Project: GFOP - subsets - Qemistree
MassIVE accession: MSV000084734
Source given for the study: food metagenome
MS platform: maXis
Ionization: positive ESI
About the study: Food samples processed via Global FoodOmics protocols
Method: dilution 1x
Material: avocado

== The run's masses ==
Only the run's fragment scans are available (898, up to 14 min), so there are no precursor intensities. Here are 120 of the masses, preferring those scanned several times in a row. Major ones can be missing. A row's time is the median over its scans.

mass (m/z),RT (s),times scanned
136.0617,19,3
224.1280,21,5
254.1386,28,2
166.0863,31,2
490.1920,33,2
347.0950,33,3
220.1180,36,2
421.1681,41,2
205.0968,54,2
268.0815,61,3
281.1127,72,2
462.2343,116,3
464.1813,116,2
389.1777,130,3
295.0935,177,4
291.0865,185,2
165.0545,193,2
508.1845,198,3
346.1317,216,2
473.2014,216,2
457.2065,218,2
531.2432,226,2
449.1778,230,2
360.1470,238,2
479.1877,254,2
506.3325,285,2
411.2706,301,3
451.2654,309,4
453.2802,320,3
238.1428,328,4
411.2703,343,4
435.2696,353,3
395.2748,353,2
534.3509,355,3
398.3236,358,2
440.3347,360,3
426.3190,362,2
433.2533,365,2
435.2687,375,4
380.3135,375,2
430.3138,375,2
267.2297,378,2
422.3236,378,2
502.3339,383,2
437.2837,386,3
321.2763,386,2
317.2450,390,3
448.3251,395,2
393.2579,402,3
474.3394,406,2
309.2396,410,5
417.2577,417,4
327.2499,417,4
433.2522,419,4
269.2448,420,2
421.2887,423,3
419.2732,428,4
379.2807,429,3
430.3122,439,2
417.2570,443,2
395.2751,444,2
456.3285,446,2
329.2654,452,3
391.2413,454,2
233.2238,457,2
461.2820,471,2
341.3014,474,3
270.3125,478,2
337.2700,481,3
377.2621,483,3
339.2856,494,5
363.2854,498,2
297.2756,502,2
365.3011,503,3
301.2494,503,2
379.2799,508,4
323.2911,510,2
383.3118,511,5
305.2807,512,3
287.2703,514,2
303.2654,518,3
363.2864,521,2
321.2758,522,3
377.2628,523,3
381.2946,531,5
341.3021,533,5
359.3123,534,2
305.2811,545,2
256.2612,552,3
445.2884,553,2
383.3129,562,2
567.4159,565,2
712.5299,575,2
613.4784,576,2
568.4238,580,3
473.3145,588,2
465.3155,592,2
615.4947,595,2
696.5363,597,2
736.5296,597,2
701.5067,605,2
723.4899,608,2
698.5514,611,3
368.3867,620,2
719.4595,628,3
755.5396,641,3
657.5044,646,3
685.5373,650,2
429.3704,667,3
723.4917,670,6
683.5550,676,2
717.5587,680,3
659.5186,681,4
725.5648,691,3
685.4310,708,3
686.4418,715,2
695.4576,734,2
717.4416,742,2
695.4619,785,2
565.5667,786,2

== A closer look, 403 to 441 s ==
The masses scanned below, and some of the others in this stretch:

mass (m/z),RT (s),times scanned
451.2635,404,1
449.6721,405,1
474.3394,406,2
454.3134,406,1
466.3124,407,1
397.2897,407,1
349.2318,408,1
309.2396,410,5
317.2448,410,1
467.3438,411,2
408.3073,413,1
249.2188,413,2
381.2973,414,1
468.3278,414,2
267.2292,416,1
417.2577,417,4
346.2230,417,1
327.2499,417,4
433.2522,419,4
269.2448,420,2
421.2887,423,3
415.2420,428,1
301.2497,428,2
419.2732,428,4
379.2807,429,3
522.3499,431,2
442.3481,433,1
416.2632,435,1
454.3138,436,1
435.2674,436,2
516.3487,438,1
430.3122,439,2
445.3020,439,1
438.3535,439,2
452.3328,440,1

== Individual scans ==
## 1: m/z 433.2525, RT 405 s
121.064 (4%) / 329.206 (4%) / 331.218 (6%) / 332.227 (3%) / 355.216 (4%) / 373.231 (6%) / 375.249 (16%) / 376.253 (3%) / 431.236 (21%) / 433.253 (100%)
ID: Ion formula probably C23H38NaO6+. A better scan would help confirm this.

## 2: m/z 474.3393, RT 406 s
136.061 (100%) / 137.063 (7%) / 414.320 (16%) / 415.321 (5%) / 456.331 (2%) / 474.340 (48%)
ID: Ion formula probably C26H44N5O3+. Class: Imidazopyrimidines.
Assigned peaks:
136.061 C5H6N5+
414.320 C24H40N5O+ (loss of C2H4O2)
474.340 C26H44N5O3+ precursor

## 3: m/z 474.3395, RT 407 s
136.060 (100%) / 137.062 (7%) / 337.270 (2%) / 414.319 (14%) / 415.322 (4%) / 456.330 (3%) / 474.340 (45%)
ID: Ion formula probably C26H44N5O3+.
Assigned peaks:
136.060 C5H6N5+
414.319 C24H40N5O+ (loss of C2H4O2)
474.340 C26H44N5O3+ precursor

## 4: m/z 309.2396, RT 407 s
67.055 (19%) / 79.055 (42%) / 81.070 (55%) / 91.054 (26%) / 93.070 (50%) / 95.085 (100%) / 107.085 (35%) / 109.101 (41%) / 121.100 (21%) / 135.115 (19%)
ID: Composition C19H33O3+; not identified further.
Assigned peaks:
67.055 C5H7+
79.055 C6H7+
81.070 C6H9+
91.054 C7H7+
93.070 C7H9+
95.085 C7H11+
107.085 C8H11+
109.101 C8H13+
121.100 C9H13+
135.115 C10H15+

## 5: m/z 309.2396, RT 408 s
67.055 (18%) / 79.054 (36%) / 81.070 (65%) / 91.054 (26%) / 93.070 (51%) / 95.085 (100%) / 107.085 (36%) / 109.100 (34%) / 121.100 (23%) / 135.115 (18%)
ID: Composition C19H33O3+; not identified further.
Assigned peaks:
67.055 C5H7+
79.054 C6H7+
81.070 C6H9+
91.054 C7H7+
93.070 C7H9+
95.085 C7H11+
107.085 C8H11+
109.100 C8H13+
121.100 C9H13+
135.115 C10H15+

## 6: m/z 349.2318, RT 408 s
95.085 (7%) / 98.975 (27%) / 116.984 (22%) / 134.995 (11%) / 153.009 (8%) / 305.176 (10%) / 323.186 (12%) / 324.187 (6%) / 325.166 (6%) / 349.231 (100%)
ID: Composition C19H34NaO4+; not identified further. This ion alone may not settle the call.

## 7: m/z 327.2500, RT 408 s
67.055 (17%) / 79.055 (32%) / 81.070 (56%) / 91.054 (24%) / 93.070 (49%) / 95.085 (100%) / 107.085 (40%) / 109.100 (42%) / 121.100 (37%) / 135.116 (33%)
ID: Ion formula probably C19H35O4+. Class: Fatty Acyls. A better scan would help confirm this.
Structure candidates for C19H34O4 [M+H]+, most likely first:
27% Avocadyne Acetate, C#CCCCCCCCCCCCC(O)CC(O)COC(C)=O
4% 1,2-dihydroxyheptadec-16-yn-4-yl acetate, C#CCCCCCCCCCCCC(CC(O)CO)OC(C)=O
69% not listed
Assigned peaks:
67.055 C5H7+
79.055 C6H7+
81.070 C6H9+
91.054 C7H7+
93.070 C7H9+
95.085 C7H11+
107.085 C8H11+
109.100 C8H13+
121.100 C9H13+
135.116 C10H15+

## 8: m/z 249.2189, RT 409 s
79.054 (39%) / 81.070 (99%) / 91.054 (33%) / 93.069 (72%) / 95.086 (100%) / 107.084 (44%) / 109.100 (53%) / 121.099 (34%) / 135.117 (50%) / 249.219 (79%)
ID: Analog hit: FA 16:1 | [M+H-H2O]+ | delta +12.0000 | +C. That gives C17H29O+. The link is tentative.
Assigned peaks:
79.054 C6H7+
81.070 C6H9+
91.054 C7H7+
93.069 C7H9+
95.086 C7H11+
107.084 C8H11+
109.100 C8H13+
121.099 C9H13+
135.117 C10H15+
249.219 C17H29O+ precursor

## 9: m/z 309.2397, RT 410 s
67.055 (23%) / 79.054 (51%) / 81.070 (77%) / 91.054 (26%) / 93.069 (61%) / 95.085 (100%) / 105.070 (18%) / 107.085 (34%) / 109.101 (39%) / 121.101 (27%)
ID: Composition C19H33O3+; not identified further.
Assigned peaks:
67.055 C5H7+
79.054 C6H7+
81.070 C6H9+
91.054 C7H7+
93.069 C7H9+
95.085 C7H11+
105.070 C8H9+
107.085 C8H11+
109.101 C8H13+
121.101 C9H13+

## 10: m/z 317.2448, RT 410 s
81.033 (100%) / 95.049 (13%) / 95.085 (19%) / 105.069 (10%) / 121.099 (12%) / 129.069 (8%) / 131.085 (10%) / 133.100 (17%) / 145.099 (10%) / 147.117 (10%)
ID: Ion C21H33O2+, likely [M+H]+ of C21H32O2; structure open. A better scan would help confirm this.
Assigned peaks:
81.033 C5H5O+
95.049 C6H7O+
95.085 C7H11+
105.069 C8H9+
129.069 C10H9+
131.085 C10H11+
133.100 C10H13+
145.099 C11H13+
147.117 C11H15+

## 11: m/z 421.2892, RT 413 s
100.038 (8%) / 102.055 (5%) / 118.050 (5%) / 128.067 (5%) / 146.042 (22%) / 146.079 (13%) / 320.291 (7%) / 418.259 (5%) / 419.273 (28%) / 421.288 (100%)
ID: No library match. No confident formula. By mass alone: 102.055 C4H8NO2+.

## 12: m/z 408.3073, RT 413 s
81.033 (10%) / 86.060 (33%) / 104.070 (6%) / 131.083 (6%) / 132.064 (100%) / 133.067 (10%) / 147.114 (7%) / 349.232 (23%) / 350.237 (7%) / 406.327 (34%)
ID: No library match. No confident formula. Precursor loses C3H9N to 349.232. By mass alone: 132.064 C5H10NO3+, 104.070 C4H10NO2+, 86.060 C4H8NO+.

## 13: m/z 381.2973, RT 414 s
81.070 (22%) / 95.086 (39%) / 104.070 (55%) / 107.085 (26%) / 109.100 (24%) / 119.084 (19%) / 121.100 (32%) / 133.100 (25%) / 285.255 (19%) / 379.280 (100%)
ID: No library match. No confident formula. By mass alone: 104.070 C4H10NO2+.

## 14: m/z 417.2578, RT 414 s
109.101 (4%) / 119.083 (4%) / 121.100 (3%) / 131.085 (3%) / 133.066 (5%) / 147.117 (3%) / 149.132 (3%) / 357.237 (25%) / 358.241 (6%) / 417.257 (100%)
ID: Ion formula probably C23H38NaO5+. A better scan would help confirm this.
Assigned peaks:
109.101 C8H13+
131.085 C10H11+
133.066 C9H9O+
147.117 C11H15+
357.237 C21H34NaO3+ (loss of C2H4O2)
417.257 C23H38NaO5+ precursor

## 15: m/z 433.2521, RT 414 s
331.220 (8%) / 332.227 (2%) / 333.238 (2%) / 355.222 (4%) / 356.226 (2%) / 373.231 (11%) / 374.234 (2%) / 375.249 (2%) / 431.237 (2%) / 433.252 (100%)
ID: Ion C23H38NaO6+, likely [M+Na]+ of C23H38O6; structure open.
Assigned peaks:
333.238 C19H34NaO3+
355.222 C21H32NaO3+ (loss of C2H6O3)
373.231 C21H34NaO4+ (loss of C2H4O2)
433.252 C23H38NaO6+ precursor

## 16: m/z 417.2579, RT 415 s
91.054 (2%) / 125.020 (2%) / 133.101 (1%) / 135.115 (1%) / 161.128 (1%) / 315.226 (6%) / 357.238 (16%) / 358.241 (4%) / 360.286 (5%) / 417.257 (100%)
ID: Ion formula probably C23H38NaO5+. A better scan would help confirm this.
Assigned peaks:
91.054 C7H7+
125.020 C4H6NaO3+
133.101 C10H13+
315.226 C19H32NaO2+
357.238 C21H34NaO3+ (loss of C2H4O2)
417.257 C23H38NaO5+ precursor

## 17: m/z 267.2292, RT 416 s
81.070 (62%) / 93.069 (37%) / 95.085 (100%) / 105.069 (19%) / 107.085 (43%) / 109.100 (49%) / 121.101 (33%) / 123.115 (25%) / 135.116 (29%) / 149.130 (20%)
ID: Composition C17H31O2+; not identified further.
Assigned peaks:
81.070 C6H9+
93.069 C7H9+
95.085 C7H11+
105.069 C8H9+
107.085 C8H11+
109.100 C8H13+
121.101 C9H13+
123.115 C9H15+
135.116 C10H15+

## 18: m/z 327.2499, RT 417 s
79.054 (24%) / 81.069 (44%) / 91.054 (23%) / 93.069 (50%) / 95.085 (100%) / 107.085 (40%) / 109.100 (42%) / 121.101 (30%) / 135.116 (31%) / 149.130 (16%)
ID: Ion formula probably C19H35O4+. This ion alone may not settle the call.
Assigned peaks:
79.054 C6H7+
81.069 C6H9+
91.054 C7H7+
93.069 C7H9+
95.085 C7H11+
107.085 C8H11+
109.100 C8H13+
121.101 C9H13+
135.116 C10H15+

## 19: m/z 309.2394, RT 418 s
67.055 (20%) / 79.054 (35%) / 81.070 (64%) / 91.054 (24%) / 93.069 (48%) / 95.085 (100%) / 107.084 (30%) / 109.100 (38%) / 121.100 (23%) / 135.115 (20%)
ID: Composition C19H33O3+; not identified further.
Assigned peaks:
67.055 C5H7+
79.054 C6H7+
81.070 C6H9+
91.054 C7H7+
93.069 C7H9+
95.085 C7H11+
107.084 C8H11+
109.100 C8H13+
121.100 C9H13+
135.115 C10H15+

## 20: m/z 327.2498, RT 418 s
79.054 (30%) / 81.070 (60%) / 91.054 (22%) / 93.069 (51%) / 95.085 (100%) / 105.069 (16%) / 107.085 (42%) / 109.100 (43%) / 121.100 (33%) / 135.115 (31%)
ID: Ion C19H35O4+, likely [M+H]+ of C19H34O4; structure open. A better scan would help confirm this.
Structure candidates for C19H34O4 [M+H]+, most likely first:
27% Avocadyne Acetate, C#CCCCCCCCCCCCC(O)CC(O)COC(C)=O
4% 1,2-dihydroxyheptadec-16-yn-4-yl acetate, C#CCCCCCCCCCCCC(CC(O)CO)OC(C)=O
69% not listed
Assigned peaks:
79.054 C6H7+
81.070 C6H9+
91.054 C7H7+
93.069 C7H9+
95.085 C7H11+
105.069 C8H9+
107.085 C8H11+
109.100 C8H13+
121.100 C9H13+
135.115 C10H15+

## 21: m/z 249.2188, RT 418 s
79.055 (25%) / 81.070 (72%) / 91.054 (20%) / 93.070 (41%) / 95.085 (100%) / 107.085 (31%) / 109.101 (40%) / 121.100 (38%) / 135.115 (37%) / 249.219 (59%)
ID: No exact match. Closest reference: FA 16:1 ([M+H-H2O]+ 237.2213), shifted by +12.0000 (+C). Ion formula C17H29O+.
Assigned peaks:
79.055 C6H7+
81.070 C6H9+
91.054 C7H7+
93.070 C7H9+
95.085 C7H11+
107.085 C8H11+
109.101 C8H13+
121.100 C9H13+
135.115 C10H15+
249.219 C17H29O+ precursor

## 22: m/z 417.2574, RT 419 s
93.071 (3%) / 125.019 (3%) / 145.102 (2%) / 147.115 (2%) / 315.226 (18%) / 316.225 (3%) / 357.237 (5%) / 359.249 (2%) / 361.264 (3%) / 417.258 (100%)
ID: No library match. No confident formula. Precursor loses C2H4O2 to 357.237. By mass alone: 93.071 C7H9+.

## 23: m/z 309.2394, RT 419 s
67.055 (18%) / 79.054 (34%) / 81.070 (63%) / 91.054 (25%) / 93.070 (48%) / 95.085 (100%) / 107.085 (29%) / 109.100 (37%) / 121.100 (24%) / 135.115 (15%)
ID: Composition C19H33O3+; not identified further.
Assigned peaks:
67.055 C5H7+
79.054 C6H7+
81.070 C6H9+
91.054 C7H7+
93.070 C7H9+
95.085 C7H11+
107.085 C8H11+
109.100 C8H13+
121.100 C9H13+
135.115 C10H15+

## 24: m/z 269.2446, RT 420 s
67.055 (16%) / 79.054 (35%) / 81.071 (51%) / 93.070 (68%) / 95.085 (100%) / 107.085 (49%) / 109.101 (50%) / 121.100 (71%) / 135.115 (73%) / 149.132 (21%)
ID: Ion formula probably C17H33O2+. A better scan would help confirm this.
Assigned peaks:
67.055 C5H7+
79.054 C6H7+
81.071 C6H9+
93.070 C7H9+
95.085 C7H11+
107.085 C8H11+
109.101 C8H13+
121.100 C9H13+
135.115 C10H15+

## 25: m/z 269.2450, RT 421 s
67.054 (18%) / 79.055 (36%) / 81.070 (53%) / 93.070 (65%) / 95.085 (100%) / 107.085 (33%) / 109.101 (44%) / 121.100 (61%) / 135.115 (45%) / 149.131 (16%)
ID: Ion formula probably C17H33O2+. A better scan would help confirm this.
Assigned peaks:
67.054 C5H7+
79.055 C6H7+
81.070 C6H9+
93.070 C7H9+
95.085 C7H11+
107.085 C8H11+
109.101 C8H13+
121.100 C9H13+
135.115 C10H15+

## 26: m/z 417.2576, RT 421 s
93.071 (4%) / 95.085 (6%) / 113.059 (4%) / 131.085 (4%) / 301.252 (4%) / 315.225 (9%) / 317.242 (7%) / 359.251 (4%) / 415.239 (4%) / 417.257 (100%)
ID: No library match. Ranked ion formulas (unconfirmed): C20H37N2O7+, score 0.27. By mass alone: 93.071 C7H9+.

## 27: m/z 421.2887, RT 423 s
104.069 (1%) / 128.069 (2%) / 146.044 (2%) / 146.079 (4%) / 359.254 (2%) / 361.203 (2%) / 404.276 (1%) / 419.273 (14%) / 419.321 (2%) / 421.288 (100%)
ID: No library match. No confident formula. By mass alone: 104.069 C4H10NO2+.

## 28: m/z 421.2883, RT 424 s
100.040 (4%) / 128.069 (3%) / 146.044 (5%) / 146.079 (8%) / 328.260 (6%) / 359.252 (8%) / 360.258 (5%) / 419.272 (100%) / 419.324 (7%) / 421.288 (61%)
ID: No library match. Ranked ion formulas (unconfirmed): C20H41N2O7+, score 0.09. By mass alone: 146.079 C6H12NO3+.

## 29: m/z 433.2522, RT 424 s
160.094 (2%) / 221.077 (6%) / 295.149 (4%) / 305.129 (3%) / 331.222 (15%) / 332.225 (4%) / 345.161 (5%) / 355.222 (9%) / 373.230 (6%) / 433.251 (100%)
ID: Ion C23H38NaO6+, likely [M+Na]+ of C23H38O6; structure open. A better scan would help confirm this.
Assigned peaks:
221.077 C10H14NaO4+
295.149 C14H24NaO5+
331.222 C19H32NaO3+
355.222 C21H32NaO3+ (loss of C2H6O3)
433.251 C23H38NaO6+ precursor

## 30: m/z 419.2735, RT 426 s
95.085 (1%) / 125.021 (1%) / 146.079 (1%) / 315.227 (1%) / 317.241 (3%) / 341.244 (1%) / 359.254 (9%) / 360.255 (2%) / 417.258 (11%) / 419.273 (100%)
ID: Composition C23H40NaO5+; not identified further. A better scan would help confirm this.

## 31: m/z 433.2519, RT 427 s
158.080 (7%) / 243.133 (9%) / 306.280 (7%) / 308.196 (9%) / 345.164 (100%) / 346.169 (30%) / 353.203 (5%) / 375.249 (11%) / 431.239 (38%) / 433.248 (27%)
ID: Ion C23H38NaO6+, likely [M+Na]+ of C23H38O6; structure open. A better scan would help confirm this.
Assigned peaks:
243.133 C14H20NaO2+
345.164 C18H26NaO5+ (loss of C5H12O)

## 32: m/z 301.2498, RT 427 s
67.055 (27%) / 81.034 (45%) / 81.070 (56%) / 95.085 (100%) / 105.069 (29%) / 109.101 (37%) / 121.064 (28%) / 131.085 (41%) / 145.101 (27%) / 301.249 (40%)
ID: Composition C21H33O+; not identified further.
Assigned peaks:
67.055 C5H7+
81.034 C5H5O+
81.070 C6H9+
95.085 C7H11+
105.069 C8H9+
109.101 C8H13+
121.064 C8H9O+
131.085 C10H11+
145.101 C11H13+
301.249 C21H33O+ precursor

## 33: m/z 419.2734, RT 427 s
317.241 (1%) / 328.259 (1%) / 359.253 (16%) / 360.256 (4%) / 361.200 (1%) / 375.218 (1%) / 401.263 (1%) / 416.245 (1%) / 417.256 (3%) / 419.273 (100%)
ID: Ion C23H40NaO5+, likely [M+Na]+ of C23H40O5; structure open.
Structure candidates for C23H40O5 [M+Na]+, most likely first:
4% CCCCCC=CCC=CCCCCCCCC(=O)C(O)C(O)COC(C)=O
4% COC(=O)CC(C)CCC1C(C)(O)CC(OC(C)=O)C2C(C)(C)CCCC21C
4% CC(=O)OC(CO)C(O)(CO)C1CC2C(C)(CCC3C(C)(C)CCCC32C)C1 (in silico)
88% not listed
Assigned peaks:
317.241 C19H34NaO2+
359.253 C21H36NaO3+ (loss of C2H4O2)
361.200 C19H30NaO5+ (loss of C4H10)
375.218 C20H32NaO5+ (loss of C3H8)
401.263 C23H38NaO4+ (loss of H2O)
419.273 C23H40NaO5+ precursor

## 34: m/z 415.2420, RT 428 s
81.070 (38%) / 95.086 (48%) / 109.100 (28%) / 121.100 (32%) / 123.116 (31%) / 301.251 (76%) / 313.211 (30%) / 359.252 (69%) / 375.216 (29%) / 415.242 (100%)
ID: Ion C23H36NaO5+, likely [M+Na]+ of C23H36O5; structure open. A better scan would help confirm this.
Assigned peaks:
81.070 C6H9+
95.086 C7H11+
123.116 C9H15+
313.211 C19H30NaO2+
359.252 C21H36NaO3+ (loss of C2O2)
415.242 C23H36NaO5+ precursor

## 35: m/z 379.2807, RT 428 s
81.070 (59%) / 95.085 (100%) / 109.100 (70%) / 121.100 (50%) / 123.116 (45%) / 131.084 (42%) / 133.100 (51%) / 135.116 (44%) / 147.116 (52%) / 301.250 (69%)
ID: Ion C23H39O4+, likely [M+H]+ of C23H38O4; structure open. A better scan would help confirm this.
Structure candidates for C23H38O4 [M+H]+, most likely first:
16% Persenone A, CCCCCC=CCC=CCCCCCC=CC(=O)CC(O)COC(C)=O
84% not listed
Assigned peaks:
81.070 C6H9+
95.085 C7H11+
109.100 C8H13+
121.100 C9H13+
123.116 C9H15+
131.084 C10H11+
133.100 C10H13+
135.116 C10H15+
147.116 C11H15+
301.250 C21H33O+ (loss of C2H6O3)

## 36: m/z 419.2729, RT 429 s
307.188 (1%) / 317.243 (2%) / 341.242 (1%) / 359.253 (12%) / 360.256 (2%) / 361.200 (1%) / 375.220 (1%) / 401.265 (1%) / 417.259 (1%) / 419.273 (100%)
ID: Ion C23H40NaO5+, likely [M+Na]+ of C23H40O5; structure open.
Structure candidates for C23H40O5 [M+Na]+, most likely first:
4% CCCCCC=CCC=CCCCCCCCC(=O)C(O)C(O)COC(C)=O
4% COC(=O)CC(C)CCC1C(C)(O)CC(OC(C)=O)C2C(C)(C)CCCC21C
4% CC(=O)OC(CO)C(O)(CO)C1CC2C(C)(CCC3C(C)(C)CCCC32C)C1 (in silico)
88% not listed
Assigned peaks:
317.243 C19H34NaO2+
341.242 C21H34NaO2+ (loss of C2H6O3)
359.253 C21H36NaO3+ (loss of C2H4O2)
361.200 C19H30NaO5+ (loss of C4H10)
401.265 C23H38NaO4+ (loss of H2O)
419.273 C23H40NaO5+ precursor

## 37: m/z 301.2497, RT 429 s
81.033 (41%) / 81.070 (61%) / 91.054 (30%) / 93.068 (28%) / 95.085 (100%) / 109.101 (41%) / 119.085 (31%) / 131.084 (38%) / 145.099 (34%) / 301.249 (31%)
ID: Composition C21H33O+; not identified further.
Assigned peaks:
81.033 C5H5O+
81.070 C6H9+
91.054 C7H7+
93.068 C7H9+
95.085 C7H11+
109.101 C8H13+
119.085 C9H11+
131.084 C10H11+
145.099 C11H13+
301.249 C21H33O+ precursor

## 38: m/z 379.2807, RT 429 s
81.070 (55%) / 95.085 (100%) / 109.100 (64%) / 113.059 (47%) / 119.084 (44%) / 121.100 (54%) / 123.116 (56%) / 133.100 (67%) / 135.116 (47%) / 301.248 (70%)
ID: Ion C23H39O4+, likely [M+H]+ of C23H38O4; structure open.
Structure candidates for C23H38O4 [M+H]+, most likely first:
18% Persenone A, CCCCCC=CCC=CCCCCCC=CC(=O)CC(O)COC(C)=O
82% not listed
Assigned peaks:
81.070 C6H9+
95.085 C7H11+
109.100 C8H13+
113.059 C6H9O2+
119.084 C9H11+
121.100 C9H13+
123.116 C9H15+
133.100 C10H13+
135.116 C10H15+

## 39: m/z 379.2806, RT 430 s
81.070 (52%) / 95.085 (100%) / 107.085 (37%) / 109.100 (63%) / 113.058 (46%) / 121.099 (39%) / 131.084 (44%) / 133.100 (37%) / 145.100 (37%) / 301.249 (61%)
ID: Ion C23H39O4+, likely [M+H]+ of C23H38O4; structure open. A better scan would help confirm this.
Structure candidates for C23H38O4 [M+H]+, most likely first:
16% Persenone A, CCCCCC=CCC=CCCCCCC=CC(=O)CC(O)COC(C)=O
84% not listed
Assigned peaks:
81.070 C6H9+
95.085 C7H11+
107.085 C8H11+
109.100 C8H13+
113.058 C6H9O2+
121.099 C9H13+
131.084 C10H11+
133.100 C10H13+
145.100 C11H13+

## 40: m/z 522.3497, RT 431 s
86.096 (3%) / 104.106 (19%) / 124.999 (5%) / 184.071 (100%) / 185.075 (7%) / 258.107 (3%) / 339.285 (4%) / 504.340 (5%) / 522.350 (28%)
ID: Composition C26H53NO7P+; not identified further. A better scan would help confirm this.
Assigned peaks:
104.106 C5H14NO+
124.999 C2H6O4P+
184.071 C5H15NO4P+
339.285 C21H39O3+
504.340 C26H51NO6P+ (loss of H2O)
522.350 C26H53NO7P+ precursor

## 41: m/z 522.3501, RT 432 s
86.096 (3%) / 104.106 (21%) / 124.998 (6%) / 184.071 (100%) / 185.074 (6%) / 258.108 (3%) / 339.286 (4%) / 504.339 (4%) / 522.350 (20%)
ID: Composition C26H53NO7P+; not identified further. Class: Glycerophospholipids.
Assigned peaks:
104.106 C5H14NO+
124.998 C2H6O4P+
184.071 C5H15NO4P+
339.286 C21H39O3+
522.350 C26H53NO7P+ precursor

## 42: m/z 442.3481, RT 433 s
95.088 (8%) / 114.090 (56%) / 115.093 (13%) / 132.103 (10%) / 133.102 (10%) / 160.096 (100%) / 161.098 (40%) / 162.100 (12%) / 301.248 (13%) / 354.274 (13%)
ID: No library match. No confident formula. By mass alone: 133.102 C10H13+.

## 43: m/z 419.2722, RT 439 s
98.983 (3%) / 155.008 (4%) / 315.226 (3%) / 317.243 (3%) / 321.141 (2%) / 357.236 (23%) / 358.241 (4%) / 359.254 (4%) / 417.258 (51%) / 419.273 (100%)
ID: Ion formula probably C23H38NaO5+. What was isolated is the M+2 isotope of that ion.

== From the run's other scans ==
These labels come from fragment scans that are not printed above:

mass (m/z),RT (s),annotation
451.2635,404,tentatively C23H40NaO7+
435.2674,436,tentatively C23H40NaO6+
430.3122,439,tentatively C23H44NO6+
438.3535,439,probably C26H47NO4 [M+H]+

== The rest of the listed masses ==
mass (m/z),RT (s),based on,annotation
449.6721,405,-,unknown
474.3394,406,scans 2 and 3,tentatively C26H44N5O3+
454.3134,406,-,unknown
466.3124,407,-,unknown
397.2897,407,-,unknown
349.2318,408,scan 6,probably C19H34NaO4+
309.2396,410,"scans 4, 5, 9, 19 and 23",C19H33O3+
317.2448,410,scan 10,probably C21H32O2 [M+H]+
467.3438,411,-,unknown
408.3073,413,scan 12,unknown
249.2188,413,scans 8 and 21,C17H29O+
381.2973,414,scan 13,unknown
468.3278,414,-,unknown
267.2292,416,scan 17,C17H31O2+
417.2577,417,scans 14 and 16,tentatively C23H38NaO5+
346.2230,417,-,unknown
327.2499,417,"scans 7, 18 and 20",probably C19H34O4 [M+H]+
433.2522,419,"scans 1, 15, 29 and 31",probably C23H38O6 [M+Na]+
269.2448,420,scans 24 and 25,tentatively C17H33O2+
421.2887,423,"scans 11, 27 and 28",unknown
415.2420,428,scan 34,probably C23H36O5 [M+Na]+
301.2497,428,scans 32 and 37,C21H33O+
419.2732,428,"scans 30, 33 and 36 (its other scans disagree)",probably C23H40O5 [M+Na]+
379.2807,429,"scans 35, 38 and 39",probably C23H38O4 [M+H]+
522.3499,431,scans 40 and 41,probably C26H53NO7P+
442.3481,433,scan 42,unknown
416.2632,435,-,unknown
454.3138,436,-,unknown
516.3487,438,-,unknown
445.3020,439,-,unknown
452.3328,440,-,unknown